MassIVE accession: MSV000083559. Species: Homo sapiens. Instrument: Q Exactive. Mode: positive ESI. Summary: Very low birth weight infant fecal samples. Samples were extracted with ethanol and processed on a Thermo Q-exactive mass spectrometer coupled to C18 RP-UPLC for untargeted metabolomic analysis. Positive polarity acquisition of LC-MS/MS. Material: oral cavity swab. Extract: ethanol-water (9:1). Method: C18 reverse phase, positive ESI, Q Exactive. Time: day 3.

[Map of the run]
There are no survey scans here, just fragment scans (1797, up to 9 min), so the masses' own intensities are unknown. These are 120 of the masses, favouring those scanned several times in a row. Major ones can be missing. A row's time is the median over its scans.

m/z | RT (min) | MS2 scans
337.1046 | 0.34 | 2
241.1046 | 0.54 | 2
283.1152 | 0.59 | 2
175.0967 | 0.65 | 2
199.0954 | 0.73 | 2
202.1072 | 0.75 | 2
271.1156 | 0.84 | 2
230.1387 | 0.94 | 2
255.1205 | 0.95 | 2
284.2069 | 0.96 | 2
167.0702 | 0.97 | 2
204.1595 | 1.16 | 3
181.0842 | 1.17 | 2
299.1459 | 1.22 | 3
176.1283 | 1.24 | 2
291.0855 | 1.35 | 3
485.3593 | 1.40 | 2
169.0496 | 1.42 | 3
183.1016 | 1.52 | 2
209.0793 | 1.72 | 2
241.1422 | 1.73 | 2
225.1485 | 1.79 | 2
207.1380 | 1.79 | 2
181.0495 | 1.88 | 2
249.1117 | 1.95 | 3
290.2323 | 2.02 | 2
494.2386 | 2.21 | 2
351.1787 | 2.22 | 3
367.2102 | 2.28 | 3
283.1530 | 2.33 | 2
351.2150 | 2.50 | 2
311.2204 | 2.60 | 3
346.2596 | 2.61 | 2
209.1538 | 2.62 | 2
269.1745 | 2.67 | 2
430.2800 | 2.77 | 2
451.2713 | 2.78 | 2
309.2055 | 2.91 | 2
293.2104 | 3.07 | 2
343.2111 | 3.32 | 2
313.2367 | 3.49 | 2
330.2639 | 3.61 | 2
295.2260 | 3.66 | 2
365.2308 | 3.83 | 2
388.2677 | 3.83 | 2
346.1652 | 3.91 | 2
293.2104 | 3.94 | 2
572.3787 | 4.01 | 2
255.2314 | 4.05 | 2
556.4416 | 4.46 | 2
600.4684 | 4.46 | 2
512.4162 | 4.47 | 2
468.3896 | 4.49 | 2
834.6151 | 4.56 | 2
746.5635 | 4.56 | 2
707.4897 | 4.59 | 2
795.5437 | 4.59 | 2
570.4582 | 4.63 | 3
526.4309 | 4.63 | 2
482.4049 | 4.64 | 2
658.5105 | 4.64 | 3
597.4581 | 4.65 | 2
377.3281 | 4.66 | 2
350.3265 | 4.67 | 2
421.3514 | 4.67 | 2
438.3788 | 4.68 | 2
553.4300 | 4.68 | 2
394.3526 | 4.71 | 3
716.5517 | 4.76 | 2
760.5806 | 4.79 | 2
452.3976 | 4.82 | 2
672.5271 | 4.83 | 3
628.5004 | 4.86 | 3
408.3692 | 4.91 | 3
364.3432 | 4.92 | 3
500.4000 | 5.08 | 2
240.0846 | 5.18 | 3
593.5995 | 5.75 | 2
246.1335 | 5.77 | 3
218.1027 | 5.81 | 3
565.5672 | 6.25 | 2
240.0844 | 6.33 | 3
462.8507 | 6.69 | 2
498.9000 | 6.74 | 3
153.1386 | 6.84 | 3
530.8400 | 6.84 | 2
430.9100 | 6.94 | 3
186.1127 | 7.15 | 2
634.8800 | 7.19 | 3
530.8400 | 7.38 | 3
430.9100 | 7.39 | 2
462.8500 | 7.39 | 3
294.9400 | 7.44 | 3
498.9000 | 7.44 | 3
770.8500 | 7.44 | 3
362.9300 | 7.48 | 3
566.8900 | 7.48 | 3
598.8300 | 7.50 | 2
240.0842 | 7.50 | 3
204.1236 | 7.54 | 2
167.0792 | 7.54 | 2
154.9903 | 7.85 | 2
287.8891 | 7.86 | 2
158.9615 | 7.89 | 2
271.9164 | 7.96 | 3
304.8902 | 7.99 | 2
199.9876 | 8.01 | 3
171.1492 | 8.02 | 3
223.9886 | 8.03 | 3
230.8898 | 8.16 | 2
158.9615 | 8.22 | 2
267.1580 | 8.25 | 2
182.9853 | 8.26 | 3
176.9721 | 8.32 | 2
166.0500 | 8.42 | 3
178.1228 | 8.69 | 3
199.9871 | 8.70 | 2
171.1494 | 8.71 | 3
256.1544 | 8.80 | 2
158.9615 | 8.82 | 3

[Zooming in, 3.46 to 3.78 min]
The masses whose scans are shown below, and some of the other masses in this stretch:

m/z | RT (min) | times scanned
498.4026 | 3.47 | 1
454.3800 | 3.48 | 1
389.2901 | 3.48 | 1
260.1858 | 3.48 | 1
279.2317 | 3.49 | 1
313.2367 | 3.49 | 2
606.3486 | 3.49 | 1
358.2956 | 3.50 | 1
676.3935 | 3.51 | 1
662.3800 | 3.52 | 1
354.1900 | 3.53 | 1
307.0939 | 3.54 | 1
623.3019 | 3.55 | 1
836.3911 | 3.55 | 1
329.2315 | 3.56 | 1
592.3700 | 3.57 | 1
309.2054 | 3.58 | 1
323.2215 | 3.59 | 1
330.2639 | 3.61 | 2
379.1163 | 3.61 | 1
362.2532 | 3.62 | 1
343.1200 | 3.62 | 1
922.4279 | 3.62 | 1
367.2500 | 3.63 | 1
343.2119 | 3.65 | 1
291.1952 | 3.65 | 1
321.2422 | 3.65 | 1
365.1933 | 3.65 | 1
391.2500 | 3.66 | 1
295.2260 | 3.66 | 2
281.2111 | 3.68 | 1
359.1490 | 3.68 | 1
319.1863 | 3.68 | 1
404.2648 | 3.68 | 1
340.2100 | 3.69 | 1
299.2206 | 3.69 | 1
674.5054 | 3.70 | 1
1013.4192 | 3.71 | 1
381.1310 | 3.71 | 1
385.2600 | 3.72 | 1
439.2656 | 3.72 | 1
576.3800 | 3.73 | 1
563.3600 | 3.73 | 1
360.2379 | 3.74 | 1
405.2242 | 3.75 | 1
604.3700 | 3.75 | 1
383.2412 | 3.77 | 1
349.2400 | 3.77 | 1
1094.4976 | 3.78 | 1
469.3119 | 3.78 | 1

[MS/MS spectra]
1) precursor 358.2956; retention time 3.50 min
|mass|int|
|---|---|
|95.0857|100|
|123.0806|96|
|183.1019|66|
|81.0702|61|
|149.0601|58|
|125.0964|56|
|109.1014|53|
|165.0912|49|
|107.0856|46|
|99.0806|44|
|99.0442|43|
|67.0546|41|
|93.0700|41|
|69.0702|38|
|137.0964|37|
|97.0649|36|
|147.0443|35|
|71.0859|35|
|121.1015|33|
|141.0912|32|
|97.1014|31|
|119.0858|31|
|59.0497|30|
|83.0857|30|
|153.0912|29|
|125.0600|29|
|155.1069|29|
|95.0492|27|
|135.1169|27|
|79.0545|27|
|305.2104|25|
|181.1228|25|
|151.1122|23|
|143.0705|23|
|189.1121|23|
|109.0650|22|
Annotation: Ion formula probably C20H40NO4+. Confidence 0.56.
Peak assignments:
m/z 189.1121 C9H17O4+
m/z 183.1019 C10H15O3+
m/z 181.1228 C11H17O2+
m/z 165.0912 C10H13O2+
m/z 155.1069 C9H15O2+
m/z 153.0912 C9H13O2+
m/z 151.1122 C10H15O+
m/z 149.0601 C9H9O2+
m/z 143.0705 C7H11O3+
m/z 141.0912 C8H13O2+
m/z 137.0964 C9H13O+
m/z 135.1169 C10H15+
m/z 125.0964 C8H13O+
m/z 125.0600 C7H9O2+
m/z 123.0806 C8H11O+
m/z 121.1015 C9H13+
m/z 119.0858 C9H11+
m/z 109.1014 C8H13+
m/z 109.0650 C7H9O+
m/z 107.0856 C8H11+
m/z 99.0806 C6H11O+
m/z 99.0442 C5H7O2+
m/z 97.1014 C7H13+
m/z 97.0649 C6H9O+
m/z 95.0857 C7H11+
m/z 95.0492 C6H7O+
m/z 93.0700 C7H9+
m/z 83.0857 C6H11+
m/z 81.0702 C6H9+
m/z 79.0545 C6H7+
m/z 71.0859 C5H11+
m/z 69.0702 C5H9+
m/z 67.0546 C5H7+
m/z 59.0497 C3H7O+

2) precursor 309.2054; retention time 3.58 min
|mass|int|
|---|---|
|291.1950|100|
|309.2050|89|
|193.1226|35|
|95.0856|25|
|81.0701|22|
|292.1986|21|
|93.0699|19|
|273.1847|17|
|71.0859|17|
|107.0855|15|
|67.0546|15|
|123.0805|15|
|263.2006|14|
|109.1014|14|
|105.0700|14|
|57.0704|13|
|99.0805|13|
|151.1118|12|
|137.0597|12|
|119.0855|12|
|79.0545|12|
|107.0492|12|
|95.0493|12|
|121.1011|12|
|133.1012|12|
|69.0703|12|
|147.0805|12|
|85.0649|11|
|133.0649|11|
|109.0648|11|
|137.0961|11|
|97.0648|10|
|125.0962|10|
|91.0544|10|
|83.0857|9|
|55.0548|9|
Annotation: A weak lead: FA 18:4;O2, C18H28O4, [M+H]+. Confidence 0.57.
Peak assignments:
m/z 309.2050 C18H29O4+ (precursor)
m/z 291.1950 C18H27O3+ (H2O lost)
m/z 273.1847 C18H25O2+ (2 H2O lost)
m/z 263.2006 C17H27O2+ (CH2O2 lost)
m/z 193.1226 C12H17O2+
m/z 151.1118 C10H15O+
m/z 147.0805 C10H11O+
m/z 137.0961 C9H13O+
m/z 137.0597 C8H9O2+
m/z 133.1012 C10H13+
m/z 133.0649 C9H9O+
m/z 125.0962 C8H13O+
m/z 123.0805 C8H11O+
m/z 121.1011 C9H13+
m/z 119.0855 C9H11+
m/z 109.1014 C8H13+
m/z 109.0648 C7H9O+
m/z 107.0855 C8H11+
m/z 107.0492 C7H7O+
m/z 105.0700 C8H9+
m/z 99.0805 C6H11O+
m/z 97.0648 C6H9O+
m/z 95.0856 C7H11+
m/z 95.0493 C6H7O+
m/z 93.0699 C7H9+
m/z 91.0544 C7H7+
m/z 85.0649 C5H9O+
m/z 83.0857 C6H11+
m/z 81.0701 C6H9+
m/z 79.0545 C6H7+
m/z 71.0859 C5H11+
m/z 69.0703 C5H9+
m/z 67.0546 C5H7+
m/z 57.0704 C4H9+
m/z 55.0548 C4H7+

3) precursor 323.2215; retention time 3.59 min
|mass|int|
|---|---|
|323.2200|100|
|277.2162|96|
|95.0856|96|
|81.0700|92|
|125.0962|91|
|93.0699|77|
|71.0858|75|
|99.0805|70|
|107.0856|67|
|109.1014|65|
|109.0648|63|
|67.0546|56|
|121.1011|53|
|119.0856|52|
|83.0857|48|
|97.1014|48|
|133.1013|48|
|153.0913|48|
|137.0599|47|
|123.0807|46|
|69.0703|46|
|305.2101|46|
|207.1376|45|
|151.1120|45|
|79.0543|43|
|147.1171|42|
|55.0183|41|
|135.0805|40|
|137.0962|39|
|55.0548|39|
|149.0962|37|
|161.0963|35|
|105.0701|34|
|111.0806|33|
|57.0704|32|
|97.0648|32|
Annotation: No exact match. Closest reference: FA 18:3;O2 ([M+H-H2O]+ 293.2111), shifted by +30.0106 (+CH2O). (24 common, 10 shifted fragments) Ion formula C19H31O4+. Treat the relationship as a lead only.
Peak assignments:
m/z 323.2200 C19H31O4+ (precursor)
m/z 305.2101 C19H29O3+ (H2O lost)
m/z 207.1376 C13H19O2+
m/z 161.0963 C11H13O+
m/z 153.0913 C9H13O2+
m/z 151.1120 C10H15O+
m/z 149.0962 C10H13O+
m/z 147.1171 C11H15+
m/z 137.0962 C9H13O+
m/z 137.0599 C8H9O2+
m/z 135.0805 C9H11O+
m/z 133.1013 C10H13+
m/z 125.0962 C8H13O+
m/z 123.0807 C8H11O+
m/z 121.1011 C9H13+
m/z 119.0856 C9H11+
m/z 111.0806 C7H11O+
m/z 109.1014 C8H13+
m/z 109.0648 C7H9O+
m/z 107.0856 C8H11+
m/z 105.0701 C8H9+
m/z 99.0805 C6H11O+
m/z 97.1014 C7H13+
m/z 97.0648 C6H9O+
m/z 95.0856 C7H11+
m/z 93.0699 C7H9+
m/z 83.0857 C6H11+
m/z 81.0700 C6H9+
m/z 79.0543 C6H7+
m/z 69.0703 C5H9+
m/z 67.0546 C5H7+
m/z 55.0548 C4H7+
m/z 55.0183 C3H3O+

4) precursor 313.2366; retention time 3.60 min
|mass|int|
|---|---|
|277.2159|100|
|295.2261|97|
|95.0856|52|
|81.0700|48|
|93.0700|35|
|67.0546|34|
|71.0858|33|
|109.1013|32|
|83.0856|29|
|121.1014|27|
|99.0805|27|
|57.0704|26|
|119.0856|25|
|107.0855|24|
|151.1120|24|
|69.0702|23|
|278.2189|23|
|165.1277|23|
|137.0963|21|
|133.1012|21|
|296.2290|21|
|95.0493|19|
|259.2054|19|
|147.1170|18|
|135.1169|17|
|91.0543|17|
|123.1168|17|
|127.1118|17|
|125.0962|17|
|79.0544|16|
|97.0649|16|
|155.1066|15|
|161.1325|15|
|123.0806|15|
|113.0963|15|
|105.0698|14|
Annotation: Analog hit: FA 18:2;O3 | [M+H-H2O]+ | delta +2.0157 | +H2. 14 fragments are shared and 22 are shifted. That gives C18H33O4+. Probably two more hydrogens (a reduced form); the site is not known. Treat the relationship as a lead only.
Peak assignments:
m/z 295.2261 C18H31O3+ (H2O lost)
m/z 277.2159 C18H29O2+ (2 H2O lost)
m/z 259.2054 C18H27O+ (3 H2O lost)
m/z 165.1277 C11H17O+
m/z 161.1325 C12H17+
m/z 151.1120 C10H15O+
m/z 147.1170 C11H15+
m/z 137.0963 C9H13O+
m/z 135.1169 C10H15+
m/z 133.1012 C10H13+
m/z 127.1118 C8H15O+
m/z 125.0962 C8H13O+
m/z 123.1168 C9H15+
m/z 123.0806 C8H11O+
m/z 121.1014 C9H13+
m/z 119.0856 C9H11+
m/z 113.0963 C7H13O+
m/z 109.1013 C8H13+
m/z 107.0855 C8H11+
m/z 105.0698 C8H9+
m/z 99.0805 C6H11O+
m/z 97.0649 C6H9O+
m/z 95.0856 C7H11+
m/z 95.0493 C6H7O+
m/z 93.0700 C7H9+
m/z 91.0543 C7H7+
m/z 83.0856 C6H11+
m/z 81.0700 C6H9+
m/z 79.0544 C6H7+
m/z 71.0858 C5H11+
m/z 69.0702 C5H9+
m/z 67.0546 C5H7+
m/z 57.0704 C4H9+

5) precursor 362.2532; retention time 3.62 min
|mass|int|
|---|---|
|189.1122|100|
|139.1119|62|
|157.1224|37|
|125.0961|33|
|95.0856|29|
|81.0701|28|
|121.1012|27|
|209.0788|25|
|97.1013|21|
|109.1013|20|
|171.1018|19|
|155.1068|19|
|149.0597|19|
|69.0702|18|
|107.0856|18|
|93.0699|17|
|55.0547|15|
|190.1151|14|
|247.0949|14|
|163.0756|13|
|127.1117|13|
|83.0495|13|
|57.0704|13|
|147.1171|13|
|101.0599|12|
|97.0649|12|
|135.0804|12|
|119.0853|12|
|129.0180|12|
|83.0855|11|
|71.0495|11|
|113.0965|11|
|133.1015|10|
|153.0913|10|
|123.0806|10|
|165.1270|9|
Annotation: Likely formula C18H32O6 ([M+NH4]+, ion C18H36NO6+). Confidence 0.91.
Peak assignments:
m/z 189.1122 C9H17O4+
m/z 171.1018 C9H15O3+
m/z 165.1270 C11H17O+
m/z 163.0756 C10H11O2+
m/z 157.1224 C9H17O2+
m/z 155.1068 C9H15O2+
m/z 153.0913 C9H13O2+
m/z 149.0597 C9H9O2+
m/z 147.1171 C11H15+
m/z 139.1119 C9H15O+
m/z 135.0804 C9H11O+
m/z 133.1015 C10H13+
m/z 129.0180 C5H5O4+
m/z 127.1117 C8H15O+
m/z 125.0961 C8H13O+
m/z 123.0806 C8H11O+
m/z 121.1012 C9H13+
m/z 119.0853 C9H11+
m/z 113.0965 C7H13O+
m/z 109.1013 C8H13+
m/z 107.0856 C8H11+
m/z 101.0599 C5H9O2+
m/z 97.1013 C7H13+
m/z 97.0649 C6H9O+
m/z 95.0856 C7H11+
m/z 93.0699 C7H9+
m/z 83.0855 C6H11+
m/z 83.0495 C5H7O+
m/z 81.0701 C6H9+
m/z 71.0495 C4H7O+
m/z 69.0702 C5H9+
m/z 57.0704 C4H9+
m/z 55.0547 C4H7+

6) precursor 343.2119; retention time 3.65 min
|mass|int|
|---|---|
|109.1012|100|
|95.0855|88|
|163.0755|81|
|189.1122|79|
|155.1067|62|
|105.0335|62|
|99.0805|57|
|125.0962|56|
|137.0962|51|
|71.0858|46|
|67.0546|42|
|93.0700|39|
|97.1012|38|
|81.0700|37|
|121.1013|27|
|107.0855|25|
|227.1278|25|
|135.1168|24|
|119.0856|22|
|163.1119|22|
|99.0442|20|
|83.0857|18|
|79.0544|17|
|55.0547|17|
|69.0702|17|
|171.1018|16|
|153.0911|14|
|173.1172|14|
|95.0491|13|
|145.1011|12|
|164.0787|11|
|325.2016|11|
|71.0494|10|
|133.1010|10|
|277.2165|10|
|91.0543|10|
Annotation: The ion is C18H31O6+. Confidence 0.96.
Peak assignments:
m/z 325.2016 C18H29O5+ (H2O lost)
m/z 227.1278 C12H19O4+
m/z 189.1122 C9H17O4+
m/z 173.1172 C9H17O3+
m/z 171.1018 C9H15O3+
m/z 163.1119 C11H15O+
m/z 163.0755 C10H11O2+
m/z 155.1067 C9H15O2+
m/z 153.0911 C9H13O2+
m/z 145.1011 C11H13+
m/z 137.0962 C9H13O+
m/z 135.1168 C10H15+
m/z 133.1010 C10H13+
m/z 125.0962 C8H13O+
m/z 121.1013 C9H13+
m/z 119.0856 C9H11+
m/z 109.1012 C8H13+
m/z 107.0855 C8H11+
m/z 105.0335 C7H5O+
m/z 99.0805 C6H11O+
m/z 99.0442 C5H7O2+
m/z 97.1012 C7H13+
m/z 95.0855 C7H11+
m/z 95.0491 C6H7O+
m/z 93.0700 C7H9+
m/z 91.0543 C7H7+
m/z 83.0857 C6H11+
m/z 81.0700 C6H9+
m/z 79.0544 C6H7+
m/z 71.0858 C5H11+
m/z 71.0494 C4H7O+
m/z 69.0702 C5H9+
m/z 67.0546 C5H7+
m/z 55.0547 C4H7+

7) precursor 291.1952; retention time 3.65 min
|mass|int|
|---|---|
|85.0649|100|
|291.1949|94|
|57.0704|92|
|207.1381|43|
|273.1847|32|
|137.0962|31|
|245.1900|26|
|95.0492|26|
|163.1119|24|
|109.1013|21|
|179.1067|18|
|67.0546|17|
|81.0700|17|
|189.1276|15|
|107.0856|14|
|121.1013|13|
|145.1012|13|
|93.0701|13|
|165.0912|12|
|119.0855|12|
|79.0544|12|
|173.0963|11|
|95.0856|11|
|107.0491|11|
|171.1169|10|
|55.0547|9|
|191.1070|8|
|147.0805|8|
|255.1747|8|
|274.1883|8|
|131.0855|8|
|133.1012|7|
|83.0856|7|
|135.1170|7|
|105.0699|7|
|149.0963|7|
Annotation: Appears at about the same time as scan 2, and the two masses fit one molecule, C18H28O4, as [M+H]+ there and [M+H-H2O]+ here. That would make the ion C18H27O3+.
Peak assignments:
m/z 291.1949 C18H27O3+ (precursor)
m/z 273.1847 C18H25O2+ (H2O lost)
m/z 255.1747 C18H23O+ (2 H2O lost)
m/z 245.1900 C17H25O+ (CH2O2 lost)
m/z 207.1381 C13H19O2+ (C5H8O lost)
m/z 191.1070 C12H15O2+
m/z 189.1276 C13H17O+
m/z 179.1067 C11H15O2+
m/z 173.0963 C12H13O+
m/z 171.1169 C13H15+
m/z 165.0912 C10H13O2+
m/z 163.1119 C11H15O+
m/z 149.0963 C10H13O+
m/z 147.0805 C10H11O+
m/z 145.1012 C11H13+
m/z 137.0962 C9H13O+
m/z 135.1170 C10H15+
m/z 133.1012 C10H13+
m/z 131.0855 C10H11+
m/z 121.1013 C9H13+
m/z 119.0855 C9H11+
m/z 109.1013 C8H13+
m/z 107.0856 C8H11+
m/z 107.0491 C7H7O+
m/z 105.0699 C8H9+
m/z 95.0856 C7H11+
m/z 95.0492 C6H7O+
m/z 93.0701 C7H9+
m/z 85.0649 C5H9O+
m/z 83.0856 C6H11+
m/z 81.0700 C6H9+
m/z 79.0544 C6H7+
m/z 67.0546 C5H7+
m/z 57.0704 C4H9+
m/z 55.0547 C4H7+

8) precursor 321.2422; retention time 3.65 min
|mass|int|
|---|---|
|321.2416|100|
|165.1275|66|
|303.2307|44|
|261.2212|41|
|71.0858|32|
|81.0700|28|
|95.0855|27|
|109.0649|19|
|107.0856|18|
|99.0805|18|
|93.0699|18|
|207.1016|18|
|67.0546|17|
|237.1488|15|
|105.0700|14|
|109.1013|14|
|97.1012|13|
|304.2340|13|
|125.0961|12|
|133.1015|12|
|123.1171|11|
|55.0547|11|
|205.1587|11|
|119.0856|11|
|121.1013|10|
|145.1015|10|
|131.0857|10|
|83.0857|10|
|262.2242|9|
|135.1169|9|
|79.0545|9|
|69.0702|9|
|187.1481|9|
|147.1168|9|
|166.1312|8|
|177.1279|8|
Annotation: The ion is C20H33O3+. Confidence 1.00.
Peak assignments:
m/z 321.2416 C20H33O3+ (precursor)
m/z 303.2307 C20H31O2+ (H2O lost)
m/z 261.2212 C18H29O+ (C2H4O2 lost)
m/z 237.1488 C14H21O3+ (C6H12 lost)
m/z 207.1016 C12H15O3+
m/z 205.1587 C14H21O+
m/z 187.1481 C14H19+
m/z 177.1279 C12H17O+
m/z 165.1275 C11H17O+
m/z 147.1168 C11H15+
m/z 145.1015 C11H13+
m/z 135.1169 C10H15+
m/z 133.1015 C10H13+
m/z 131.0857 C10H11+
m/z 125.0961 C8H13O+
m/z 123.1171 C9H15+
m/z 121.1013 C9H13+
m/z 119.0856 C9H11+
m/z 109.1013 C8H13+
m/z 109.0649 C7H9O+
m/z 107.0856 C8H11+
m/z 105.0700 C8H9+
m/z 99.0805 C6H11O+
m/z 97.1012 C7H13+
m/z 95.0855 C7H11+
m/z 93.0699 C7H9+
m/z 83.0857 C6H11+
m/z 81.0700 C6H9+
m/z 79.0545 C6H7+
m/z 71.0858 C5H11+
m/z 69.0702 C5H9+
m/z 67.0546 C5H7+
m/z 55.0547 C4H7+

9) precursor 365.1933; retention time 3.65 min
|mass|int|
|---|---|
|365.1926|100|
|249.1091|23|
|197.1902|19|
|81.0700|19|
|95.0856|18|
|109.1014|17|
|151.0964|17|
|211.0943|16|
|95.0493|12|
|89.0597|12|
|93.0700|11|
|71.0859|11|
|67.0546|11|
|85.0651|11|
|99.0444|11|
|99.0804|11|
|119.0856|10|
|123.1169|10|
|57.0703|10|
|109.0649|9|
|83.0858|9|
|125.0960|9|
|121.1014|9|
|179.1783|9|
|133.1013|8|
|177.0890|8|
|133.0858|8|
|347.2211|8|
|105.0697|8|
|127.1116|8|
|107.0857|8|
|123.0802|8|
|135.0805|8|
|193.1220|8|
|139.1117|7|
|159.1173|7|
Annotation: Likely formula C18H30O6 ([M+Na]+, ion C18H30NaO6+). Confidence 0.97.
Peak assignments:
m/z 365.1926 C18H30NaO6+ (precursor)
m/z 249.1091 C12H18NaO4+
m/z 211.0943 C9H16NaO4+
m/z 197.1902 C13H25O+
m/z 193.1220 C12H17O2+
m/z 177.0890 C9H14NaO2+
m/z 159.1173 C12H15+
m/z 151.0964 C6H15O4+
m/z 139.1117 C9H15O+
m/z 135.0805 C9H11O+
m/z 133.1013 C10H13+
m/z 133.0858 C6H13O3+
m/z 127.1116 C8H15O+
m/z 125.0960 C8H13O+
m/z 123.1169 C9H15+
m/z 123.0802 C8H11O+
m/z 121.1014 C9H13+
m/z 119.0856 C9H11+
m/z 109.1014 C8H13+
m/z 109.0649 C7H9O+
m/z 107.0857 C8H11+
m/z 105.0697 C8H9+
m/z 99.0804 C6H11O+
m/z 99.0444 C5H7O2+
m/z 95.0856 C7H11+
m/z 95.0493 C6H7O+
m/z 93.0700 C7H9+
m/z 89.0597 C4H9O2+
m/z 85.0651 C5H9O+
m/z 83.0858 C6H11+
m/z 81.0700 C6H9+
m/z 71.0859 C5H11+
m/z 67.0546 C5H7+
m/z 57.0703 C4H9+

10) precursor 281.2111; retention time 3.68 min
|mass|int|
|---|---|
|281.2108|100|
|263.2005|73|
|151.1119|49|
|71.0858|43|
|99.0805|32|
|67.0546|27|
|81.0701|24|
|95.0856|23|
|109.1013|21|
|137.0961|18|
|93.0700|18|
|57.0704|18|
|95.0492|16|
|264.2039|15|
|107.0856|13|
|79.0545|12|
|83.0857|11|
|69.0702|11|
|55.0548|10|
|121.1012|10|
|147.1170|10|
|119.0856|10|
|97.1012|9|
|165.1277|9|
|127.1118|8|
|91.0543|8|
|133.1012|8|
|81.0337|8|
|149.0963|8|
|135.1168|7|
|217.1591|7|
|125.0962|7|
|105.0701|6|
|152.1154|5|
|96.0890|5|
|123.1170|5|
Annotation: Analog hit: FA 18:3;O | [M+H]+ | delta -14.0157 | -CH2. (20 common, 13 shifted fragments) Formula C17H28O3, [M+H]+. The link is tentative.
Peak assignments:
m/z 281.2108 C17H29O3+ (precursor)
m/z 263.2005 C17H27O2+ (H2O lost)
m/z 165.1277 C11H17O+
m/z 151.1119 C10H15O+
m/z 149.0963 C10H13O+
m/z 147.1170 C11H15+
m/z 137.0961 C9H13O+
m/z 135.1168 C10H15+
m/z 133.1012 C10H13+
m/z 125.0962 C8H13O+
m/z 123.1170 C9H15+
m/z 121.1012 C9H13+
m/z 119.0856 C9H11+
m/z 109.1013 C8H13+
m/z 107.0856 C8H11+
m/z 105.0701 C8H9+
m/z 99.0805 C6H11O+
m/z 97.1012 C7H13+
m/z 95.0856 C7H11+
m/z 95.0492 C6H7O+
m/z 93.0700 C7H9+
m/z 91.0543 C7H7+
m/z 83.0857 C6H11+
m/z 81.0701 C6H9+
m/z 81.0337 C5H5O+
m/z 79.0545 C6H7+
m/z 71.0858 C5H11+
m/z 69.0702 C5H9+
m/z 67.0546 C5H7+
m/z 57.0704 C4H9+
m/z 55.0548 C4H7+

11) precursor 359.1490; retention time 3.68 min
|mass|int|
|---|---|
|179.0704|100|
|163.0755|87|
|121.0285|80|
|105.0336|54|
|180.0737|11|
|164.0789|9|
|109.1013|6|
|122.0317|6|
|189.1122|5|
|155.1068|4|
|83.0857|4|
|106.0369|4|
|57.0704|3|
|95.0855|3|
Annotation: Likely formula C20H22O6 ([M+H]+, ion C20H23O6+). Confidence 0.99. Class: Benzene and substituted derivatives.
Peak assignments:
m/z 189.1122 C9H17O4+
m/z 179.0704 C10H11O3+
m/z 163.0755 C10H11O2+
m/z 155.1068 C9H15O2+
m/z 121.0285 C7H5O2+
m/z 109.1013 C8H13+
m/z 105.0336 C7H5O+

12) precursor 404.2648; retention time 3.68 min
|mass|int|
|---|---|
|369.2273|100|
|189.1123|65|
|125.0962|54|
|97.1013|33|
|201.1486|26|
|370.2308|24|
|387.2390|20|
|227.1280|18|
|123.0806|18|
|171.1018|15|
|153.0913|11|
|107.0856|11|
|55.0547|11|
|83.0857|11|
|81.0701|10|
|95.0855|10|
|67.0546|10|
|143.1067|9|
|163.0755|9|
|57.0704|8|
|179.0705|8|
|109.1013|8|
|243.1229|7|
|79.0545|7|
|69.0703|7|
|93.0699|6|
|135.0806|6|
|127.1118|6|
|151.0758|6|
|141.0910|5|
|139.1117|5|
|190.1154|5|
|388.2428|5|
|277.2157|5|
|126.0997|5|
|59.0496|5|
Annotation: Likely formula C20H34O7 ([M+NH4]+, ion C20H38NO7+). Confidence 0.96.
Peak assignments:
m/z 387.2390 C20H35O7+ (NH3 lost)
m/z 369.2273 C20H33O6+ (H2O + NH3 lost)
m/z 277.2157 C18H29O2+
m/z 243.1229 C12H19O5+
m/z 227.1280 C12H19O4+
m/z 201.1486 C11H21O3+
m/z 189.1123 C9H17O4+
m/z 179.0705 C10H11O3+
m/z 171.1018 C9H15O3+
m/z 163.0755 C10H11O2+
m/z 153.0913 C9H13O2+
m/z 151.0758 C9H11O2+
m/z 143.1067 C8H15O2+
m/z 141.0910 C8H13O2+
m/z 139.1117 C9H15O+
m/z 135.0806 C9H11O+
m/z 127.1118 C8H15O+
m/z 125.0962 C8H13O+
m/z 123.0806 C8H11O+
m/z 109.1013 C8H13+
m/z 107.0856 C8H11+
m/z 97.1013 C7H13+
m/z 95.0855 C7H11+
m/z 93.0699 C7H9+
m/z 83.0857 C6H11+
m/z 81.0701 C6H9+
m/z 79.0545 C6H7+
m/z 69.0703 C5H9+
m/z 67.0546 C5H7+
m/z 59.0496 C3H7O+
m/z 57.0704 C4H9+
m/z 55.0547 C4H7+

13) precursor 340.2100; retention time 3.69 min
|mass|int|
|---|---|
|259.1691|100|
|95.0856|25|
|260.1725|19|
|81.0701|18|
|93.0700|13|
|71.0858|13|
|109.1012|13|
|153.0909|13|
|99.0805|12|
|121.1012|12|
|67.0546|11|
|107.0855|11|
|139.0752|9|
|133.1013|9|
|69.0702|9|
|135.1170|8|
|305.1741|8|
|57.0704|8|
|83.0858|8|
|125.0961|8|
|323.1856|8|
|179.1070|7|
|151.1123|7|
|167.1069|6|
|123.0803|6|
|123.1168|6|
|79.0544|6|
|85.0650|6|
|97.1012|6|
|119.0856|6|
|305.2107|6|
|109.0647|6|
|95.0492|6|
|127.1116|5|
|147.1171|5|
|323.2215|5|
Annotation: Likely formula C18H26O5 ([M+NH4]+, ion C18H30NO5+). Confidence 0.93.
Peak assignments:
m/z 323.1856 C18H27O5+ (NH3 lost)
m/z 305.1741 C18H25O4+ (H2O + NH3 lost)
m/z 259.1691 C17H23O2+
m/z 179.1070 C11H15O2+
m/z 167.1069 C10H15O2+
m/z 153.0909 C9H13O2+
m/z 151.1123 C10H15O+
m/z 147.1171 C11H15+
m/z 139.0752 C8H11O2+
m/z 135.1170 C10H15+
m/z 133.1013 C10H13+
m/z 127.1116 C8H15O+
m/z 125.0961 C8H13O+
m/z 123.1168 C9H15+
m/z 123.0803 C8H11O+
m/z 121.1012 C9H13+
m/z 119.0856 C9H11+
m/z 109.1012 C8H13+
m/z 109.0647 C7H9O+
m/z 107.0855 C8H11+
m/z 99.0805 C6H11O+
m/z 97.1012 C7H13+
m/z 95.0856 C7H11+
m/z 95.0492 C6H7O+
m/z 93.0700 C7H9+
m/z 85.0650 C5H9O+
m/z 83.0858 C6H11+
m/z 81.0701 C6H9+
m/z 79.0544 C6H7+
m/z 71.0858 C5H11+
m/z 69.0702 C5H9+
m/z 67.0546 C5H7+
m/z 57.0704 C4H9+

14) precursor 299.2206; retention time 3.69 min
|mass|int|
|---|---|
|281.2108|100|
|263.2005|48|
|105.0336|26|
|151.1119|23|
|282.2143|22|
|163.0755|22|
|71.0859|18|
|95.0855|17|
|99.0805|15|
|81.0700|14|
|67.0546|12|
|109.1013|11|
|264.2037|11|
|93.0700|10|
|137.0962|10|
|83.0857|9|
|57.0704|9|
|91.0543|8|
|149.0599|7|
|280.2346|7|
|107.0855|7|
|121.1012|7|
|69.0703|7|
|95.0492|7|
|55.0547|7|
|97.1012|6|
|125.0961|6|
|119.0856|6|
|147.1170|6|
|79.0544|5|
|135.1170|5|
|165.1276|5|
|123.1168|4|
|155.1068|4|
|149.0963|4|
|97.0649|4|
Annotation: Likely formula C17H30O4 ([M+H]+, ion C17H31O4+). Confidence 0.84.
Peak assignments:
m/z 281.2108 C17H29O3+ (H2O lost)
m/z 263.2005 C17H27O2+ (2 H2O lost)
m/z 165.1276 C11H17O+
m/z 163.0755 C10H11O2+
m/z 155.1068 C9H15O2+
m/z 151.1119 C10H15O+
m/z 149.0963 C10H13O+
m/z 149.0599 C9H9O2+
m/z 147.1170 C11H15+
m/z 137.0962 C9H13O+
m/z 135.1170 C10H15+
m/z 125.0961 C8H13O+
m/z 123.1168 C9H15+
m/z 121.1012 C9H13+
m/z 119.0856 C9H11+
m/z 109.1013 C8H13+
m/z 107.0855 C8H11+
m/z 105.0336 C7H5O+
m/z 99.0805 C6H11O+
m/z 97.1012 C7H13+
m/z 95.0855 C7H11+
m/z 95.0492 C6H7O+
m/z 93.0700 C7H9+
m/z 91.0543 C7H7+
m/z 83.0857 C6H11+
m/z 81.0700 C6H9+
m/z 79.0544 C6H7+
m/z 71.0859 C5H11+
m/z 69.0703 C5H9+
m/z 67.0546 C5H7+
m/z 57.0704 C4H9+
m/z 55.0547 C4H7+

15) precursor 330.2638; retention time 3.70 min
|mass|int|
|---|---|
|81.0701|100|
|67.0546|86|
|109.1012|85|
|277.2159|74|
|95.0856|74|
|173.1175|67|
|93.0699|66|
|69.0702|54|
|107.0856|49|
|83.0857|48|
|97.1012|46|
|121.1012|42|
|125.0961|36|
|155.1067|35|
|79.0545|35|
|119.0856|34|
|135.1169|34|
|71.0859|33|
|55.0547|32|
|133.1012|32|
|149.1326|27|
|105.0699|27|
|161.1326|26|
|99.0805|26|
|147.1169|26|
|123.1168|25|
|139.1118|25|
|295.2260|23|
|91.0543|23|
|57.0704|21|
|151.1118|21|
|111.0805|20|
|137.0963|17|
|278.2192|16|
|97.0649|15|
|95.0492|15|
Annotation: The ion is C18H36NO4+. Confidence 1.00.
Peak assignments:
m/z 295.2260 C18H31O3+ (H2O + NH3 lost)
m/z 277.2159 C18H29O2+ (2 H2O + NH3 lost)
m/z 173.1175 C9H17O3+
m/z 161.1326 C12H17+
m/z 155.1067 C9H15O2+
m/z 151.1118 C10H15O+
m/z 149.1326 C11H17+
m/z 147.1169 C11H15+
m/z 139.1118 C9H15O+
m/z 137.0963 C9H13O+
m/z 135.1169 C10H15+
m/z 133.1012 C10H13+
m/z 125.0961 C8H13O+
m/z 123.1168 C9H15+
m/z 121.1012 C9H13+
m/z 119.0856 C9H11+
m/z 111.0805 C7H11O+
m/z 109.1012 C8H13+
m/z 107.0856 C8H11+
m/z 105.0699 C8H9+
m/z 99.0805 C6H11O+
m/z 97.1012 C7H13+
m/z 97.0649 C6H9O+
m/z 95.0856 C7H11+
m/z 95.0492 C6H7O+
m/z 93.0699 C7H9+
m/z 91.0543 C7H7+
m/z 83.0857 C6H11+
m/z 81.0701 C6H9+
m/z 79.0545 C6H7+
m/z 71.0859 C5H11+
m/z 69.0702 C5H9+
m/z 67.0546 C5H7+
m/z 57.0704 C4H9+
m/z 55.0547 C4H7+

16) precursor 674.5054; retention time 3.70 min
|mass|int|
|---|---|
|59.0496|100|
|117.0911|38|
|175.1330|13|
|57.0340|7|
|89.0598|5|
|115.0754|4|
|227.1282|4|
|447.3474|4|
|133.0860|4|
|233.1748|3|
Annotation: PPG (11), CC(O)COC(C)COC(C)COC(C)COC(C)COC(C)COC(C)COC(C)COC(C)COC(C)COC(C)CO; C33H68O12, [M+NH4]+. No standard was run. Confidence 0.93. Class: Organooxygen compounds.
Candidates for C33H68O12 [M+NH4]+, with the chance of each:
PPG (11), CC(O)COC(C)COC(C)COC(C)COC(C)COC(C)COC(C)COC(C)COC(C)COC(C)COC(C)CO: 0.93
something else: 0.07
Peak assignments:
m/z 175.1330 C9H19O3+
m/z 117.0911 C6H13O2+
m/z 115.0754 C6H11O2+
m/z 89.0598 C4H9O2+
m/z 59.0496 C3H7O+
m/z 57.0340 C3H5O+

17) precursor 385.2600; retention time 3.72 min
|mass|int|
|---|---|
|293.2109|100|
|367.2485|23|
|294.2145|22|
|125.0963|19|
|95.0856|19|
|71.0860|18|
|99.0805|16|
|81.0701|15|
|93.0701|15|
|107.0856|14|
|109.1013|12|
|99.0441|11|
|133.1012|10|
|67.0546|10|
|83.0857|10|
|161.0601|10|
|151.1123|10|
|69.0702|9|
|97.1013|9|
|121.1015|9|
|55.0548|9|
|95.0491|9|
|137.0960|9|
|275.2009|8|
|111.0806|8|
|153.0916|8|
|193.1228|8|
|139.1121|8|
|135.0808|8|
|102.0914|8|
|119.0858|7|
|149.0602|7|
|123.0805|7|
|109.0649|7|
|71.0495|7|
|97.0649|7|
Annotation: The ion is C21H37O6+. Another ion of the same compound would help confirm this. Confidence 0.90.
Peak assignments:
m/z 367.2485 C21H35O5+ (H2O lost)
m/z 293.2109 C18H29O3+ (C3H8O3 lost)
m/z 275.2009 C18H27O2+
m/z 193.1228 C12H17O2+
m/z 161.0601 C10H9O2+
m/z 153.0916 C9H13O2+
m/z 151.1123 C10H15O+
m/z 149.0602 C9H9O2+
m/z 139.1121 C9H15O+
m/z 137.0960 C9H13O+
m/z 135.0808 C9H11O+
m/z 133.1012 C10H13+
m/z 125.0963 C8H13O+
m/z 123.0805 C8H11O+
m/z 121.1015 C9H13+
m/z 119.0858 C9H11+
m/z 111.0806 C7H11O+
m/z 109.1013 C8H13+
m/z 109.0649 C7H9O+
m/z 107.0856 C8H11+
m/z 99.0805 C6H11O+
m/z 99.0441 C5H7O2+
m/z 97.1013 C7H13+
m/z 97.0649 C6H9O+
m/z 95.0856 C7H11+
m/z 95.0491 C6H7O+
m/z 93.0701 C7H9+
m/z 83.0857 C6H11+
m/z 81.0701 C6H9+
m/z 71.0860 C5H11+
m/z 71.0495 C4H7O+
m/z 69.0702 C5H9+
m/z 67.0546 C5H7+
m/z 55.0548 C4H7+

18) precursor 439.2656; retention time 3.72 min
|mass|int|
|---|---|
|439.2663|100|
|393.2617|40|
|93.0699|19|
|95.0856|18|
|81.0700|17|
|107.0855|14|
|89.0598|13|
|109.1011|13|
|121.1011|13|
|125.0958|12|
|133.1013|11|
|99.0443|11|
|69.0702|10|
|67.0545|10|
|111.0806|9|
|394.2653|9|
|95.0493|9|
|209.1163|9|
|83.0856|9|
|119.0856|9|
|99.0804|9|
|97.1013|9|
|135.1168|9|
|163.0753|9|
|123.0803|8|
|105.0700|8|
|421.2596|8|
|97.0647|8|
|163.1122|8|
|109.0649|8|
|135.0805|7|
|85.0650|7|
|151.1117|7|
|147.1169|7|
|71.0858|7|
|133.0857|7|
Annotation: Formula candidates: C19H39N2O9+ 0.65. The first would be C19H38N2O9 as [M+H]+. Assuming C19H39N2O9+: fragment formulas: 393.2617 C18H37N2O7+, 163.1122 C11H15O+, 163.0753 C10H11O2+, 151.1117 C10H15O+, 147.1169 C11H15+, 135.1168 C10H15+, 135.0805 C9H11O+, 133.1013 C10H13+, 133.0857 C6H13O3+, 125.0958 C8H13O+, 123.0803 C8H11O+, 121.1011 C9H13+, 119.0856 C9H11+, 111.0806 C7H11O+, 109.1011 C8H13+, 109.0649 C7H9O+, 107.0855 C8H11+, 105.0700 C8H9+, 99.0804 C6H11O+, 99.0443 C5H7O2+, 97.1013 C7H13+, 97.0647 C6H9O+, 95.0856 C7H11+, 95.0493 C6H7O+, 93.0699 C7H9+, 89.0598 C4H9O2+, 85.0650 C5H9O+, 83.0856 C6H11+, 81.0700 C6H9+, 71.0858 C5H11+, 69.0702 C5H9+, 67.0545 C5H7+. Precursor loses CH2O2 to 393.2617.

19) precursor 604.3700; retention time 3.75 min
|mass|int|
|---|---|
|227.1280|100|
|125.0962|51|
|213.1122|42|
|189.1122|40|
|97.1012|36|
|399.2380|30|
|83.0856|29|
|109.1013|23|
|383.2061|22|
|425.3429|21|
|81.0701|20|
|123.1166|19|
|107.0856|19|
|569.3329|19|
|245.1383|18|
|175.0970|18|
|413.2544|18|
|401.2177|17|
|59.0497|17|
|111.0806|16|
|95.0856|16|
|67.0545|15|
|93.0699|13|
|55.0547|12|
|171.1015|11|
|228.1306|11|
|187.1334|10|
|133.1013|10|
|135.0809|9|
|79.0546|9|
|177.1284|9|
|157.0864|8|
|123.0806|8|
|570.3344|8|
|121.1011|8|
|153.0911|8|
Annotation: Likely formula C30H50O11 ([M+NH4]+, ion C30H54NO11+). Confidence 0.99. Class: Glycerolipids.
Peak assignments:
m/z 569.3329 C30H49O10+ (H2O + NH3 lost)
m/z 425.3429 C29H45O2+
m/z 413.2544 C22H37O7+
m/z 401.2177 C20H33O8+
m/z 399.2380 C21H35O7+
m/z 383.2061 C20H31O7+
m/z 245.1383 C12H21O5+
m/z 227.1280 C12H19O4+
m/z 213.1122 C11H17O4+
m/z 189.1122 C9H17O4+
m/z 187.1334 C10H19O3+
m/z 177.1284 C12H17O+
m/z 175.0970 C8H15O4+
m/z 171.1015 C9H15O3+
m/z 157.0864 C8H13O3+
m/z 153.0911 C9H13O2+
m/z 135.0809 C9H11O+
m/z 133.1013 C10H13+
m/z 125.0962 C8H13O+
m/z 123.1166 C9H15+
m/z 123.0806 C8H11O+
m/z 121.1011 C9H13+
m/z 111.0806 C7H11O+
m/z 109.1013 C8H13+
m/z 107.0856 C8H11+
m/z 97.1012 C7H13+
m/z 95.0856 C7H11+
m/z 93.0699 C7H9+
m/z 83.0856 C6H11+
m/z 81.0701 C6H9+
m/z 79.0546 C6H7+
m/z 67.0545 C5H7+
m/z 59.0497 C3H7O+
m/z 55.0547 C4H7+

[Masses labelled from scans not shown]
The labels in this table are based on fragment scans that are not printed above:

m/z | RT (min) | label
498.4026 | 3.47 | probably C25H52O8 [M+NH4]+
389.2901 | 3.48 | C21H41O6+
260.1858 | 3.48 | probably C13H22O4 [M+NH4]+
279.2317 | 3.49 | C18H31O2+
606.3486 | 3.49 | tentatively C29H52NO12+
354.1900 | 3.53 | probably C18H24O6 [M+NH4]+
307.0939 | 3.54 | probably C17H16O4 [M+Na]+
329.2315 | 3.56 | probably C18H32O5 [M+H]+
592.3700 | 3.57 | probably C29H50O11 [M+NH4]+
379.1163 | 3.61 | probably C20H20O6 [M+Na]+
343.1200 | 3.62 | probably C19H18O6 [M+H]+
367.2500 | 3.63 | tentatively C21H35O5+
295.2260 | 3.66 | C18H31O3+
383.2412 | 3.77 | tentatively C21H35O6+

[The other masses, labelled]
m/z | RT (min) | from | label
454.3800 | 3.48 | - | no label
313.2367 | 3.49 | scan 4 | C18H33O4+
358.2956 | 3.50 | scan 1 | tentatively C20H40NO4+
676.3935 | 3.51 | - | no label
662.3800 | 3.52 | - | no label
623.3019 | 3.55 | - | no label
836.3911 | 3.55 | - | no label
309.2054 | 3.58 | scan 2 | tentatively FA 18:4;O2, C18H28O4 [M+H]+
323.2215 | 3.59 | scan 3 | C19H31O4+
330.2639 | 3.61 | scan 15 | C18H36NO4+
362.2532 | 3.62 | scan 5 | probably C18H32O6 [M+NH4]+
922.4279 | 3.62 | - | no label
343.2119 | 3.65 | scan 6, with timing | probably [M+H]+ of the molecule that gives 365.1933 (C18H30O6)
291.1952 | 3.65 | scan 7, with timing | probably [M+H-H2O]+ of the molecule that gives 309.2054 (tentatively FA 18:4;O2)
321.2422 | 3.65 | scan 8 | C20H33O3+
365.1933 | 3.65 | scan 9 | probably C18H30O6 [M+Na]+
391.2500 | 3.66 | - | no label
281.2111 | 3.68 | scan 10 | probably C17H28O3 [M+H]+
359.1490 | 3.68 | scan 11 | probably C20H22O6 [M+H]+
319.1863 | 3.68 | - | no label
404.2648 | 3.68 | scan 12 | probably C20H34O7 [M+NH4]+
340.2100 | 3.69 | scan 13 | probably C18H26O5 [M+NH4]+
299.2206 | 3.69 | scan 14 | probably C17H30O4 [M+H]+
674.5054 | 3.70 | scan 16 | PPG (11), C33H68O12 [M+NH4]+, usually a lab contaminant
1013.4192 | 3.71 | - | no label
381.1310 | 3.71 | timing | probably [M+Na]+ of the molecule that gives 359.1490 (C20H22O6)
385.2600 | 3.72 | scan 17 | probably C21H37O6+
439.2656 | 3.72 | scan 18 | no label
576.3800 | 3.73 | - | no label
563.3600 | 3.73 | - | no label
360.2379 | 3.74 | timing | probably [M+NH4]+ of the molecule that gives 365.1933 (C18H30O6)
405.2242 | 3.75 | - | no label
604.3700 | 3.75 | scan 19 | probably C30H50O11 [M+NH4]+
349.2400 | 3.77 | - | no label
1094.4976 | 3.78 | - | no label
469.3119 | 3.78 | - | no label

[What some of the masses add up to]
- At 3.58 min, 2 masses probably come from one molecule, tentatively FA 18:4;O2 (C18H28O4): 309.2054 [M+H]+ and 291.1952 [M+H-H2O]+.
- At 3.65 min, 3 masses probably come from one molecule, C18H30O6: 365.1933 [M+Na]+, 343.2119 [M+H]+ and 360.2379 [M+NH4]+.
- At 3.68 min, 2 masses probably come from one molecule, C20H22O6: 359.1490 [M+H]+ and 381.1310 [M+Na]+.